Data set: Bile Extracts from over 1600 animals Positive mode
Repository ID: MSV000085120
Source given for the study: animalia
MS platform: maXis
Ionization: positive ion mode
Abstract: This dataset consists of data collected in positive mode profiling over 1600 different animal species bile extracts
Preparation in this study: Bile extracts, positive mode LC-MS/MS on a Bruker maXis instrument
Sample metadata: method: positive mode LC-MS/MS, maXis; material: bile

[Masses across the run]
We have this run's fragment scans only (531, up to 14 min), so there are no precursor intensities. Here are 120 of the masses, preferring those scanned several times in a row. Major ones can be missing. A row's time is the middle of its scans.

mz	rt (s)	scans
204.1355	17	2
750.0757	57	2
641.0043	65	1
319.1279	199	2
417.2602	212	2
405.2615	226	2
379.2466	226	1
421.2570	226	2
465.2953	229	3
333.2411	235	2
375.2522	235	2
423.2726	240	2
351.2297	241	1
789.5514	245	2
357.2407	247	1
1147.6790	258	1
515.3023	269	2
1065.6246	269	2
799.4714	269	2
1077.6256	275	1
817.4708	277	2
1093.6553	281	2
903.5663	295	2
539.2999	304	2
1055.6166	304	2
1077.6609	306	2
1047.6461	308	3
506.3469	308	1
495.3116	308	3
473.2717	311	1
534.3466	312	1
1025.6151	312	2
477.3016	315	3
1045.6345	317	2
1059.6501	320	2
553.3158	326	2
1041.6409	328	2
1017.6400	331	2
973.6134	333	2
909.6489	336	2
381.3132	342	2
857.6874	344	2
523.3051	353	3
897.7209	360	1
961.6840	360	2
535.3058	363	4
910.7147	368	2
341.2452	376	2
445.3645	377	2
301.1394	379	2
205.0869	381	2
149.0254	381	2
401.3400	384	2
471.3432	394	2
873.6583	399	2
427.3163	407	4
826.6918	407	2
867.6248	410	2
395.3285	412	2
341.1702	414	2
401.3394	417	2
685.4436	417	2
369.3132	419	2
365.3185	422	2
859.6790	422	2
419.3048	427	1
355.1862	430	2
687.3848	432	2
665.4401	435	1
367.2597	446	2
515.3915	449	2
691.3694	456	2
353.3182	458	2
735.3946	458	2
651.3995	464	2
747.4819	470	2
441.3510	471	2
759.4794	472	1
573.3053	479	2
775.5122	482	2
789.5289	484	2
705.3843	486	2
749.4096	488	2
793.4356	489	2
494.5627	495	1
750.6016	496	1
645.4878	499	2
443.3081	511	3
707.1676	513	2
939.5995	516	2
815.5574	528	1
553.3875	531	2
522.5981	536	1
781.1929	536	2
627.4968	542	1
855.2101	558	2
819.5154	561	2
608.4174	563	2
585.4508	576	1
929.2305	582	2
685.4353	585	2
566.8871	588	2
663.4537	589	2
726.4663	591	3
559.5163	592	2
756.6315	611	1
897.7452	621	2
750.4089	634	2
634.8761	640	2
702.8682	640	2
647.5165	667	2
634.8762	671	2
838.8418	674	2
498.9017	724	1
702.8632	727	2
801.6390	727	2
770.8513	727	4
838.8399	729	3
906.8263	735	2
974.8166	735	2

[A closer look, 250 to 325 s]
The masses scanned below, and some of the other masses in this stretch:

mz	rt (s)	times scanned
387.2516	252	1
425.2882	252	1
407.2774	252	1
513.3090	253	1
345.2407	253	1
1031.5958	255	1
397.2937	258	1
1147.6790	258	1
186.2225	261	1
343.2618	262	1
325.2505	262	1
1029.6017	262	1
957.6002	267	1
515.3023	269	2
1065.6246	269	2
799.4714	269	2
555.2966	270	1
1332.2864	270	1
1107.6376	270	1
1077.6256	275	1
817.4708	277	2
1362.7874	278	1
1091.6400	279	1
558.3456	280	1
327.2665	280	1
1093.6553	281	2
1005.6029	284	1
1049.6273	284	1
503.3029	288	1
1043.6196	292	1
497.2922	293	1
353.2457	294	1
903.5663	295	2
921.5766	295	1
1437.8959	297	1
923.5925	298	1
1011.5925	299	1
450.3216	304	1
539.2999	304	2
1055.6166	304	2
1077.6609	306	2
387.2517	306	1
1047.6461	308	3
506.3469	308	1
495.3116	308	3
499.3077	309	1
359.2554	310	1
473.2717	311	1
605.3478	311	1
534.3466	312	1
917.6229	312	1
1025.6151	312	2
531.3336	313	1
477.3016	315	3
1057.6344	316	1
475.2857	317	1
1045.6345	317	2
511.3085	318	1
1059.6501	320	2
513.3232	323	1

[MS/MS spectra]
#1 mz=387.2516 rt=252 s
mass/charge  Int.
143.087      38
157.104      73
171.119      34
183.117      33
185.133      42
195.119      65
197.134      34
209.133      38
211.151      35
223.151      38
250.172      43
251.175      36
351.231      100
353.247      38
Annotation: C24H35O4+; most likely C24H34O4 as [M+H]+. No structure assigned. Some main peaks are unassigned, so the spectrum may be mixed.

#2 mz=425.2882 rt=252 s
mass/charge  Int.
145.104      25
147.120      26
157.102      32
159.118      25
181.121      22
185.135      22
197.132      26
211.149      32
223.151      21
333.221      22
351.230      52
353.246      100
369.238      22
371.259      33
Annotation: Tentatively 1beta-Hydroxycholic acid, CC(CCC(=O)O)C1CCC2C3C(O)CC4CC(O)CC(O)C4(C)C3CC(O)C12C or a related isomer (C24H40O6, [M+H]+).

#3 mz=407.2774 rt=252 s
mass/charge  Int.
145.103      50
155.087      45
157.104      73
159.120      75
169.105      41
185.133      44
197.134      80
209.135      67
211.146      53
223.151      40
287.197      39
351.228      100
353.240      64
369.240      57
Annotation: Composition C24H39O5+; not identified further. A better scan would help confirm this. Some main peaks are unassigned, so the spectrum may be mixed.

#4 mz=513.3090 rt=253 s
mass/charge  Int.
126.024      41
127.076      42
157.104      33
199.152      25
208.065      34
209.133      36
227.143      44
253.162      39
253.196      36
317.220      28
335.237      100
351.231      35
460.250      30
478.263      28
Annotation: Best ion formula, uncertain: C27H46NO6S+. What was isolated is the M+1 isotope of that ion.

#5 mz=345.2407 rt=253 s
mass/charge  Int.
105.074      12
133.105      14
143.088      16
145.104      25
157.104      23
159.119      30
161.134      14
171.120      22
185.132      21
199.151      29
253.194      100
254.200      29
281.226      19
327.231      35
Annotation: Best ion formula, uncertain: C20H34NaO3+. This ion alone may not settle the call.

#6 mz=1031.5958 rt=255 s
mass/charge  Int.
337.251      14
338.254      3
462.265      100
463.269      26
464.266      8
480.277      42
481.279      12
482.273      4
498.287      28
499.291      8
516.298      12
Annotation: Composition C52H91N2O14S2+; not identified further. Likely class: Steroids and steroid derivatives.

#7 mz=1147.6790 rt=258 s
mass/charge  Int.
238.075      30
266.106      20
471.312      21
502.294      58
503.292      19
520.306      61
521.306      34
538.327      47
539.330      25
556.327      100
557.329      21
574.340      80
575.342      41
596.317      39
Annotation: Composition C58H103N2O16S2+; not identified further. Some main peaks are unassigned, so the spectrum may be mixed.

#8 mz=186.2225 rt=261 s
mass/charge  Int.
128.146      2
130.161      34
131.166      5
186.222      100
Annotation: Composition C12H28N+; not identified further.

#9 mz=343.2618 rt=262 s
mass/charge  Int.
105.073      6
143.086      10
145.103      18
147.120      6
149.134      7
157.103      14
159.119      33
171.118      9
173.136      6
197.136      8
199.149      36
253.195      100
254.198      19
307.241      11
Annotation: Best ion formula, uncertain: C23H35O2+.
Peak formulas, by exact mass:
- m/z 307.241 C23H31+ (2 H2O lost)
- m/z 253.195 C19H25+ (C4H10O2 lost)
- m/z 199.149 C15H19+ (C8H16O2 lost)
- m/z 171.118 C13H15+ (C10H20O2 lost)
- m/z 143.086 C11H11+

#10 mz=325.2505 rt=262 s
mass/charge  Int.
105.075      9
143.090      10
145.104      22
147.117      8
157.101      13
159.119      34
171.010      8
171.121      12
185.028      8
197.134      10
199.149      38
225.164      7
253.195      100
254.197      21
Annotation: Small ions: 157.101 C12H13+, 147.117 C11H15+. No confident formula. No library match.

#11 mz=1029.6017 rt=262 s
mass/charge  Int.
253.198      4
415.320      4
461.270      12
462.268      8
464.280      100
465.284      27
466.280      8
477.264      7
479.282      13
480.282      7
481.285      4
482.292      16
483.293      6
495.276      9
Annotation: Best ion formula, uncertain: C54H90KN2O14+. This ion alone may not settle the call.
Peak formulas, by exact mass:
- m/z 466.280 C25H40NO7+
- m/z 462.268 C22H40NO9+

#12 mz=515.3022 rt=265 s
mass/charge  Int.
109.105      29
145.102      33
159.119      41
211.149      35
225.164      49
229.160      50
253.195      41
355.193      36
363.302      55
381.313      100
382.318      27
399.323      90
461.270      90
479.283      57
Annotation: Composition C27H47O7S+; not identified further. Likely class: Steroids and steroid derivatives.
Peak formulas, by exact mass:
- m/z 479.283 C27H43O5S+ (2 H2O lost)
- m/z 461.270 C27H41O4S+ (3 H2O lost)
- m/z 355.193 C19H31O4S+ (C8H16O3 lost)
- m/z 253.195 C19H25+
- m/z 225.164 C17H21+
- m/z 159.119 C9H19S+
- m/z 145.102 C11H13+

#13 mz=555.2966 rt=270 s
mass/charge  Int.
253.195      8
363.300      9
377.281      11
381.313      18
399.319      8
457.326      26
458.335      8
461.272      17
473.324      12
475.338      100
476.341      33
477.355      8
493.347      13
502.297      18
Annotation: C27H48NaO8S+; most likely C27H48O8S as [M+Na]+. No structure assigned. Likely class: Steroids and steroid derivatives.
Peak formulas, by exact mass:
- m/z 475.338 C27H48NaO5+ (SO3 lost)
- m/z 473.324 C27H46NaO5+ (H2O3S lost)
- m/z 457.326 C27H46NaO4+ (H2O4S lost)
- m/z 399.319 C25H44NaO2+ (C2H4O6S lost)
Ranked candidates for C27H48O8S [M+Na]+:
- CC(CCCC(C)(O)COS(=O)(=O)O)C1CCC2C3C(O)CC4CC(O)CCC4(C)C3CC(O)C12C (0.08)
- 5b-Cyprinol sulfate, CC(CCCC(CO)COS(=O)(=O)O)C1CCC2C3C(O)CC4CC(O)CCC4(C)C3CC(O)C12C (0.05)
- CC(COS(=O)(=O)O)C(O)CCC(C)C1CCC2C3C(O)CC4CC(O)CCC4(C)C3CC(O)C12C (0.03)
- none of these (0.84)

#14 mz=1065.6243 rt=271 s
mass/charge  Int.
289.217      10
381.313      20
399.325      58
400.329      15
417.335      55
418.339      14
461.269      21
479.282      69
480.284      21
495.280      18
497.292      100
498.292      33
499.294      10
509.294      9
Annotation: Composition C54H97O16S2+; not identified further.
Peak formulas, by exact mass:
- m/z 417.335 C27H45O3+
- m/z 381.313 C27H41O+

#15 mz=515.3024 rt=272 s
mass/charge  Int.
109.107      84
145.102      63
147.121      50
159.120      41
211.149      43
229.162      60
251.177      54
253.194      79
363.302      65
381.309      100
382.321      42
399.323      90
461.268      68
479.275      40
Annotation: Composition C27H47O7S+; not identified further. Likely class: Steroids and steroid derivatives.
Peak formulas, by exact mass:
- m/z 461.268 C27H41O4S+ (3 H2O lost)
- m/z 253.194 C19H25+
- m/z 251.177 C19H23+
- m/z 229.162 C13H25OS+
- m/z 159.120 C9H19S+
- m/z 147.121 C8H19S+
- m/z 145.102 C11H13+

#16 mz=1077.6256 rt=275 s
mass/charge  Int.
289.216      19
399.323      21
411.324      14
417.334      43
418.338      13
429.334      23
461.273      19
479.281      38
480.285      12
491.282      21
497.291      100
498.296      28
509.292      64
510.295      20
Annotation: Best ion formula, uncertain: C54H97N2O15S2+. This ion alone may not settle the call.
Peak formulas, by exact mass:
- m/z 289.216 C19H29O2+

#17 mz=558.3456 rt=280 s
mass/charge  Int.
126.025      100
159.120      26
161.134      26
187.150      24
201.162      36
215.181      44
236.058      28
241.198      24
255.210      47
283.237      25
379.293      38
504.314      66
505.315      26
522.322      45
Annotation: C29H52NO7S+; most likely C29H51NO7S as [M+H]+. No structure assigned.
Peak formulas, by exact mass:
- m/z 522.322 C29H48NO5S+ (2 H2O lost)
- m/z 504.314 C29H46NO4S+ (3 H2O lost)
- m/z 255.210 C19H27+
- m/z 241.198 C15H29S+
- m/z 236.058 C8H14NO5S+
- m/z 201.162 C15H21+
- m/z 187.150 C11H23S+
- m/z 161.134 C9H21S+
- m/z 159.120 C9H19S+

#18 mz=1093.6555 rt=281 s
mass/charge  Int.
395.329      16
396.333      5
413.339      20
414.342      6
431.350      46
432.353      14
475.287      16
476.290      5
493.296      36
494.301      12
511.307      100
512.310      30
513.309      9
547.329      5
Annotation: C56H101O16S2+; most likely C28H50O8S as [2M+H]+. No structure assigned. This ion alone may not settle the call.
Peak formulas, by exact mass:
- m/z 431.350 C28H47O3+
- m/z 413.339 C28H45O2+
- m/z 395.329 C28H43O+

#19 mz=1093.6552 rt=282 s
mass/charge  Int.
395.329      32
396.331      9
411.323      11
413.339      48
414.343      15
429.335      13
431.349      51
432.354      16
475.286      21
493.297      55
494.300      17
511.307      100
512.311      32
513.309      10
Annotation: C56H101O16S2+; most likely C28H50O8S as [2M+H]+. No structure assigned. This ion alone may not settle the call.
Peak formulas, by exact mass:
- m/z 431.349 C28H47O3+
- m/z 429.335 C28H45O3+
- m/z 413.339 C28H45O2+
- m/z 411.323 C28H43O2+
- m/z 395.329 C28H43O+

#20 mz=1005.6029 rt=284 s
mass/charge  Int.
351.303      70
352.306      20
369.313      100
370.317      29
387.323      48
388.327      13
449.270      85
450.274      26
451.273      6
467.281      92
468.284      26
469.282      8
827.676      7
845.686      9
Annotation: Best ion formula, uncertain: C52H93O14S2+. This ion alone may not settle the call.
Peak formulas, by exact mass:
- m/z 387.323 C26H43O2+
- m/z 369.313 C26H41O+
- m/z 351.303 C26H39+

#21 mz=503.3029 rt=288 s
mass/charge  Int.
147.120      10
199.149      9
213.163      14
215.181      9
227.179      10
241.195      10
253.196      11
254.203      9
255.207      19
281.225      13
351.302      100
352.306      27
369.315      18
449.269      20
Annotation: Level 3: related to the [M+H]+ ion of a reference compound, CC(CCCC(C)(O)COS(=O)(=O)O)C1CCC2C3C(O)CC4CC(O)CCC4(C)C3CC(O)C12C, with -CH2O (-30.0106 Da). Formula C26H46O7S, [M+H]+. The scaffold is a hypothesis.
Peak formulas, by exact mass:
- m/z 449.269 C26H41O4S+ (3 H2O lost)
- m/z 369.315 C23H45OS+ (C3H2O6 lost)
- m/z 241.195 C18H25+
- m/z 227.179 C17H23+
- m/z 215.181 C13H27S+
- m/z 213.163 C16H21+
- m/z 199.149 C15H19+
- m/z 147.120 C8H19S+

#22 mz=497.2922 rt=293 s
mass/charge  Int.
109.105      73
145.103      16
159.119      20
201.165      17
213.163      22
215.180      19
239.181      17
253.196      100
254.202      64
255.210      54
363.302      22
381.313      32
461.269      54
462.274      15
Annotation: Composition C27H45O6S+; not identified further.
Peak formulas, by exact mass:
- m/z 461.269 C27H41O4S+ (2 H2O lost)
- m/z 255.210 C19H27+
- m/z 215.180 C16H23+
- m/z 213.163 C16H21+
- m/z 159.119 C9H19S+
- m/z 145.103 C8H17S+

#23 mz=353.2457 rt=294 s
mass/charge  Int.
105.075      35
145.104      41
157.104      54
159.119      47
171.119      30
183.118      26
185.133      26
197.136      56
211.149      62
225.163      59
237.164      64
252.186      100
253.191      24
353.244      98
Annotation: Composition C24H33O2+; not identified further. A better scan would help confirm this.

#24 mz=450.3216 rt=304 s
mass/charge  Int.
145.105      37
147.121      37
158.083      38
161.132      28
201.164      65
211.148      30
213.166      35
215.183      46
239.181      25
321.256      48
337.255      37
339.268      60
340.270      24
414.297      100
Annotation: Composition C26H44NO5+; not identified further.
Peak formulas, by exact mass:
- m/z 414.297 C26H40NO3+ (2 H2O lost)
- m/z 339.268 C24H35O+
- m/z 337.255 C24H33O+
- m/z 321.256 C24H33+
- m/z 239.181 C18H23+
- m/z 211.148 C16H19+
- m/z 201.164 C15H21+
- m/z 161.132 C12H17+

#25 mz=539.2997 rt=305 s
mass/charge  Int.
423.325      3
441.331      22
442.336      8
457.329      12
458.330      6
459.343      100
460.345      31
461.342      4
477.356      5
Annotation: C27H48NaO7S+; most likely C27H48O7S as [M+Na]+. No structure assigned.
Peak formulas, by exact mass:
- m/z 459.343 C27H48NaO4+ (SO3 lost)
- m/z 457.329 C27H46NaO4+ (H2O3S lost)
- m/z 441.331 C27H46NaO3+ (H2O4S lost)

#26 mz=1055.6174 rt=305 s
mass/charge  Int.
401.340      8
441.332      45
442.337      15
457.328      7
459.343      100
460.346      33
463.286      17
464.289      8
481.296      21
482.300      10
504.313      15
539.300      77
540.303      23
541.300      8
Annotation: Elutes with scan 25, and the two masses fit one molecule, C27H48O7S, as [M+Na]+ there and [2M+Na]+ here. That would make the ion C54H96NaO14S2+.

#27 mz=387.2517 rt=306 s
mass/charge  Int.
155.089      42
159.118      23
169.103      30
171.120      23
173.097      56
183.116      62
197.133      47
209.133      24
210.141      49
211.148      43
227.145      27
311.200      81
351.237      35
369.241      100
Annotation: Composition C24H35O4+; not identified further.
Peak formulas, by exact mass:
- m/z 369.241 C24H33O3+ (H2O lost)
- m/z 311.200 C21H27O2+ (C3H8O2 lost)
- m/z 227.145 C16H19O+ (C8H16O3 lost)
- m/z 211.148 C16H19+ (C8H16O4 lost)
- m/z 209.133 C16H17+ (C8H18O4 lost)
- m/z 197.133 C15H17+ (C9H18O4 lost)
- m/z 183.116 C14H15+
- m/z 173.097 C12H13O+
Ranked candidates:
- 12alpha-hydroxy-3-oxochola-4,6-dien-24-oate, CC(CCC(=O)O)C1CCC2C3C=CC4=CC(=O)CCC4(C)C3CC(O)C12C as [M+H]+ (0.30)
- 7alpha,12alpha-dihydroxy-3-oxochol-4-en-24-oate, CC(CCC(=O)O)C1CCC2C3C(O)CC4=CC(=O)CCC4(C)C3CC(O)C12C as [M+H-H2O]+ (0.05)
- none of these (0.65)

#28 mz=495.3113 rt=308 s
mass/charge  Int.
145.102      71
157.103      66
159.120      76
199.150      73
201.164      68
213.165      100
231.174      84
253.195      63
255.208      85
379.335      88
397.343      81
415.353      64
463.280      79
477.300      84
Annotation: Composition C28H47O5S+; not identified further.
Peak formulas, by exact mass:
- m/z 477.300 C28H45O4S+ (H2O lost)
- m/z 415.353 C28H47O2+ (SO3 lost)
- m/z 397.343 C28H45O+ (H2O4S lost)
- m/z 379.335 C25H47S+ (C3O5 lost)
- m/z 255.208 C19H27+
- m/z 253.195 C19H25+
- m/z 231.174 C16H23O+
- m/z 201.164 C15H21+
- m/z 199.150 C12H23S+
- m/z 159.120 C9H19S+
- m/z 157.103 C9H17S+
- m/z 145.102 C11H13+
Ranked candidates for C28H50O7S [M+H-2H2O]+:
- CC(CCCCC(C)C1CCC2C3C(O)CC4CC(O)CCC4(C)C3CC(O)C12C)COS(=O)(=O)O (in silico) (0.06)
- CC(C)C(CCCC(C)C1CCC2C3C(O)CC4CC(O)CCC4(C)C3CC(O)C12C)OS(=O)(=O)O (in silico) (0.03)
- CC(CCC(C)C1CCC2C3C(O)CC4CC(O)CCC4(C)C3CC(O)C12C)C(C)COS(=O)(=O)O (in silico) (0.03)
- none of these (0.88)

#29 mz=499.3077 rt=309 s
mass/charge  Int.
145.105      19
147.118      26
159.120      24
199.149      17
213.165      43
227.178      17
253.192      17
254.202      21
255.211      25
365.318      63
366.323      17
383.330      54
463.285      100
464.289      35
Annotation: Level 3: related to the [M+H-H2O]+ ion of a known compound, CC(CCCC(C)(O)COS(=O)(=O)O)C1CCC2C3C(O)CC4CC(O)CCC4(C)C3CC(O)C12C, with -O (-15.9949 Da). Ion formula C27H47O6S+. The link is tentative.
Peak formulas, by exact mass:
- m/z 463.285 C27H43O4S+ (2 H2O lost)
- m/z 255.211 C19H27+
- m/z 227.178 C17H23+
- m/z 213.165 C16H21+
- m/z 159.120 C9H19S+
- m/z 147.118 C11H15+
- m/z 145.105 C8H17S+

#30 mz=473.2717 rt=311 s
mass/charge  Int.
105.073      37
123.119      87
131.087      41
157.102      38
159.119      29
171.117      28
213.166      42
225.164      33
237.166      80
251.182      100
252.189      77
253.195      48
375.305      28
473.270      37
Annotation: Small ions: 171.117 C13H15+. No confident formula. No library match.

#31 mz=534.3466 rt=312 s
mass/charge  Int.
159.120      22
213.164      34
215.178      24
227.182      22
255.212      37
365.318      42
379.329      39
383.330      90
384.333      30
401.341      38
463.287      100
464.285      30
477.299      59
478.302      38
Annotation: Best ion formula, uncertain: C27H52NO7S+.
Peak formulas, by exact mass:
- m/z 464.285 C26H42NO4S+
- m/z 463.287 C27H43O4S+
- m/z 401.341 C24H49O2S+ (C3H3NO5 lost)
- m/z 227.182 C14H27S+
- m/z 215.178 C16H23+
- m/z 213.164 C16H21+
- m/z 159.120 C9H19S+

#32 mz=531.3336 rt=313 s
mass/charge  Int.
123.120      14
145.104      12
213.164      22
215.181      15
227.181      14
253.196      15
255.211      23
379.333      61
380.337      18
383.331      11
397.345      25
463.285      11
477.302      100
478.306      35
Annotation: Level 3: related to the [M+H]+ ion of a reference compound, CC(CCCC(C)(O)COS(=O)(=O)O)C1CCC2C3C(O)CC4CC(O)CCC4(C)C3CC(O)C12C, with +CH2 -O (-1.9793 Da). Likely C28H50O7S, observed as [M+H]+. The formula is firmer than the structure.
Peak formulas, by exact mass:
- m/z 477.302 C28H45O4S+ (3 H2O lost)
- m/z 255.211 C19H27+
- m/z 227.181 C14H27S+
- m/z 213.164 C16H21+
- m/z 145.104 C8H17S+

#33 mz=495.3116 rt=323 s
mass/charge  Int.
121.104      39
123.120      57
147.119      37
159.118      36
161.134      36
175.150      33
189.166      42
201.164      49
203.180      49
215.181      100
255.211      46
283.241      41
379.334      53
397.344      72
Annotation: Appears at about the same time as scan 32, and together they fit one molecule, C28H50O7S, as [M+H]+ there and [M+H-2H2O]+ here. Going by this scan only: No confident formula. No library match.

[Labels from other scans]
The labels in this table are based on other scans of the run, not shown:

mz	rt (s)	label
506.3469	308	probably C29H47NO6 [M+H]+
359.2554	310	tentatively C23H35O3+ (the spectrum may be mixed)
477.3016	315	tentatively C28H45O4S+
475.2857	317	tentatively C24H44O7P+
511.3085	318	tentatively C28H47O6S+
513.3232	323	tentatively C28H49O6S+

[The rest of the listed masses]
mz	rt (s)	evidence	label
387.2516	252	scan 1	probably C24H34O4 [M+H]+ (the spectrum may be mixed)
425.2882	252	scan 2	tentatively 1beta-Hydroxycholic acid or an isomer, C24H40O6 [M+H]+
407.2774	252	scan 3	probably C24H39O5+ (the spectrum may be mixed)
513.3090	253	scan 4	perhaps an isotope peak of C27H46NO6S+
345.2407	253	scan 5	tentatively C20H34NaO3+
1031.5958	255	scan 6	C52H91N2O14S2+
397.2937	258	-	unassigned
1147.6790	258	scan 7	probably C58H103N2O16S2+ (the spectrum may be mixed)
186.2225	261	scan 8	probably C12H28N+
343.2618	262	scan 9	tentatively C23H35O2+
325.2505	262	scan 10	unassigned
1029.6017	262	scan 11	tentatively C54H90KN2O14+
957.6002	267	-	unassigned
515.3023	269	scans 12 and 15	C27H47O7S+
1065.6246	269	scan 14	C54H97O16S2+
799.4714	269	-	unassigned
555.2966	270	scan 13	probably C27H48O8S [M+Na]+
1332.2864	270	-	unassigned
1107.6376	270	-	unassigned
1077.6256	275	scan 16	tentatively C54H97N2O15S2+
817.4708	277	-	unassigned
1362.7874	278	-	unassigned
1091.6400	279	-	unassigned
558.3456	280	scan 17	probably C29H51NO7S [M+H]+
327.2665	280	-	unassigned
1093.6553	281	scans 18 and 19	probably C28H50O8S [2M+H]+
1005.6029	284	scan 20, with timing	probably [2M+H]+ of the molecule that gives 503.3029 (C26H46O7S)
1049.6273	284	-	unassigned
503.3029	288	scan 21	probably C26H46O7S [M+H]+
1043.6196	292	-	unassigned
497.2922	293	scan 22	C27H45O6S+
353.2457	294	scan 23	probably C24H33O2+
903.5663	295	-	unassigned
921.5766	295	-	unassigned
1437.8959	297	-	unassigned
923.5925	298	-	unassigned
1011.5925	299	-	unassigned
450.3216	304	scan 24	C26H44NO5+
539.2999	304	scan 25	probably C27H48O7S [M+Na]+
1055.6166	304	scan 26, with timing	probably [2M+Na]+ of the molecule that gives 539.2999 (C27H48O7S)
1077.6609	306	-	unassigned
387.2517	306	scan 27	C24H35O4+
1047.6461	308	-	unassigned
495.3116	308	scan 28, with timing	probably [M+H-2H2O]+ of the molecule that gives 531.3336 (C28H50O7S)
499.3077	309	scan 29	C27H47O6S+
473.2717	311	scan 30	unassigned
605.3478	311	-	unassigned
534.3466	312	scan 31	tentatively C27H52NO7S+
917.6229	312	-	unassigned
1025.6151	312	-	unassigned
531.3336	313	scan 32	probably C28H50O7S [M+H]+
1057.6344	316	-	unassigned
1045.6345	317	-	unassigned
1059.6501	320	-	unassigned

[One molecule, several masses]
- At 288 s, 2 masses probably come from one molecule, C26H46O7S: 503.3029 [M+H]+ and 1005.6029 [2M+H]+.
- At 304 s, 2 masses probably come from one molecule, C27H48O7S: 539.2999 [M+Na]+ and 1055.6166 [2M+Na]+.
- At 313 s, 2 masses probably come from one molecule, C28H50O7S: 531.3336 [M+H]+ and 495.3116 [M+H-2H2O]+.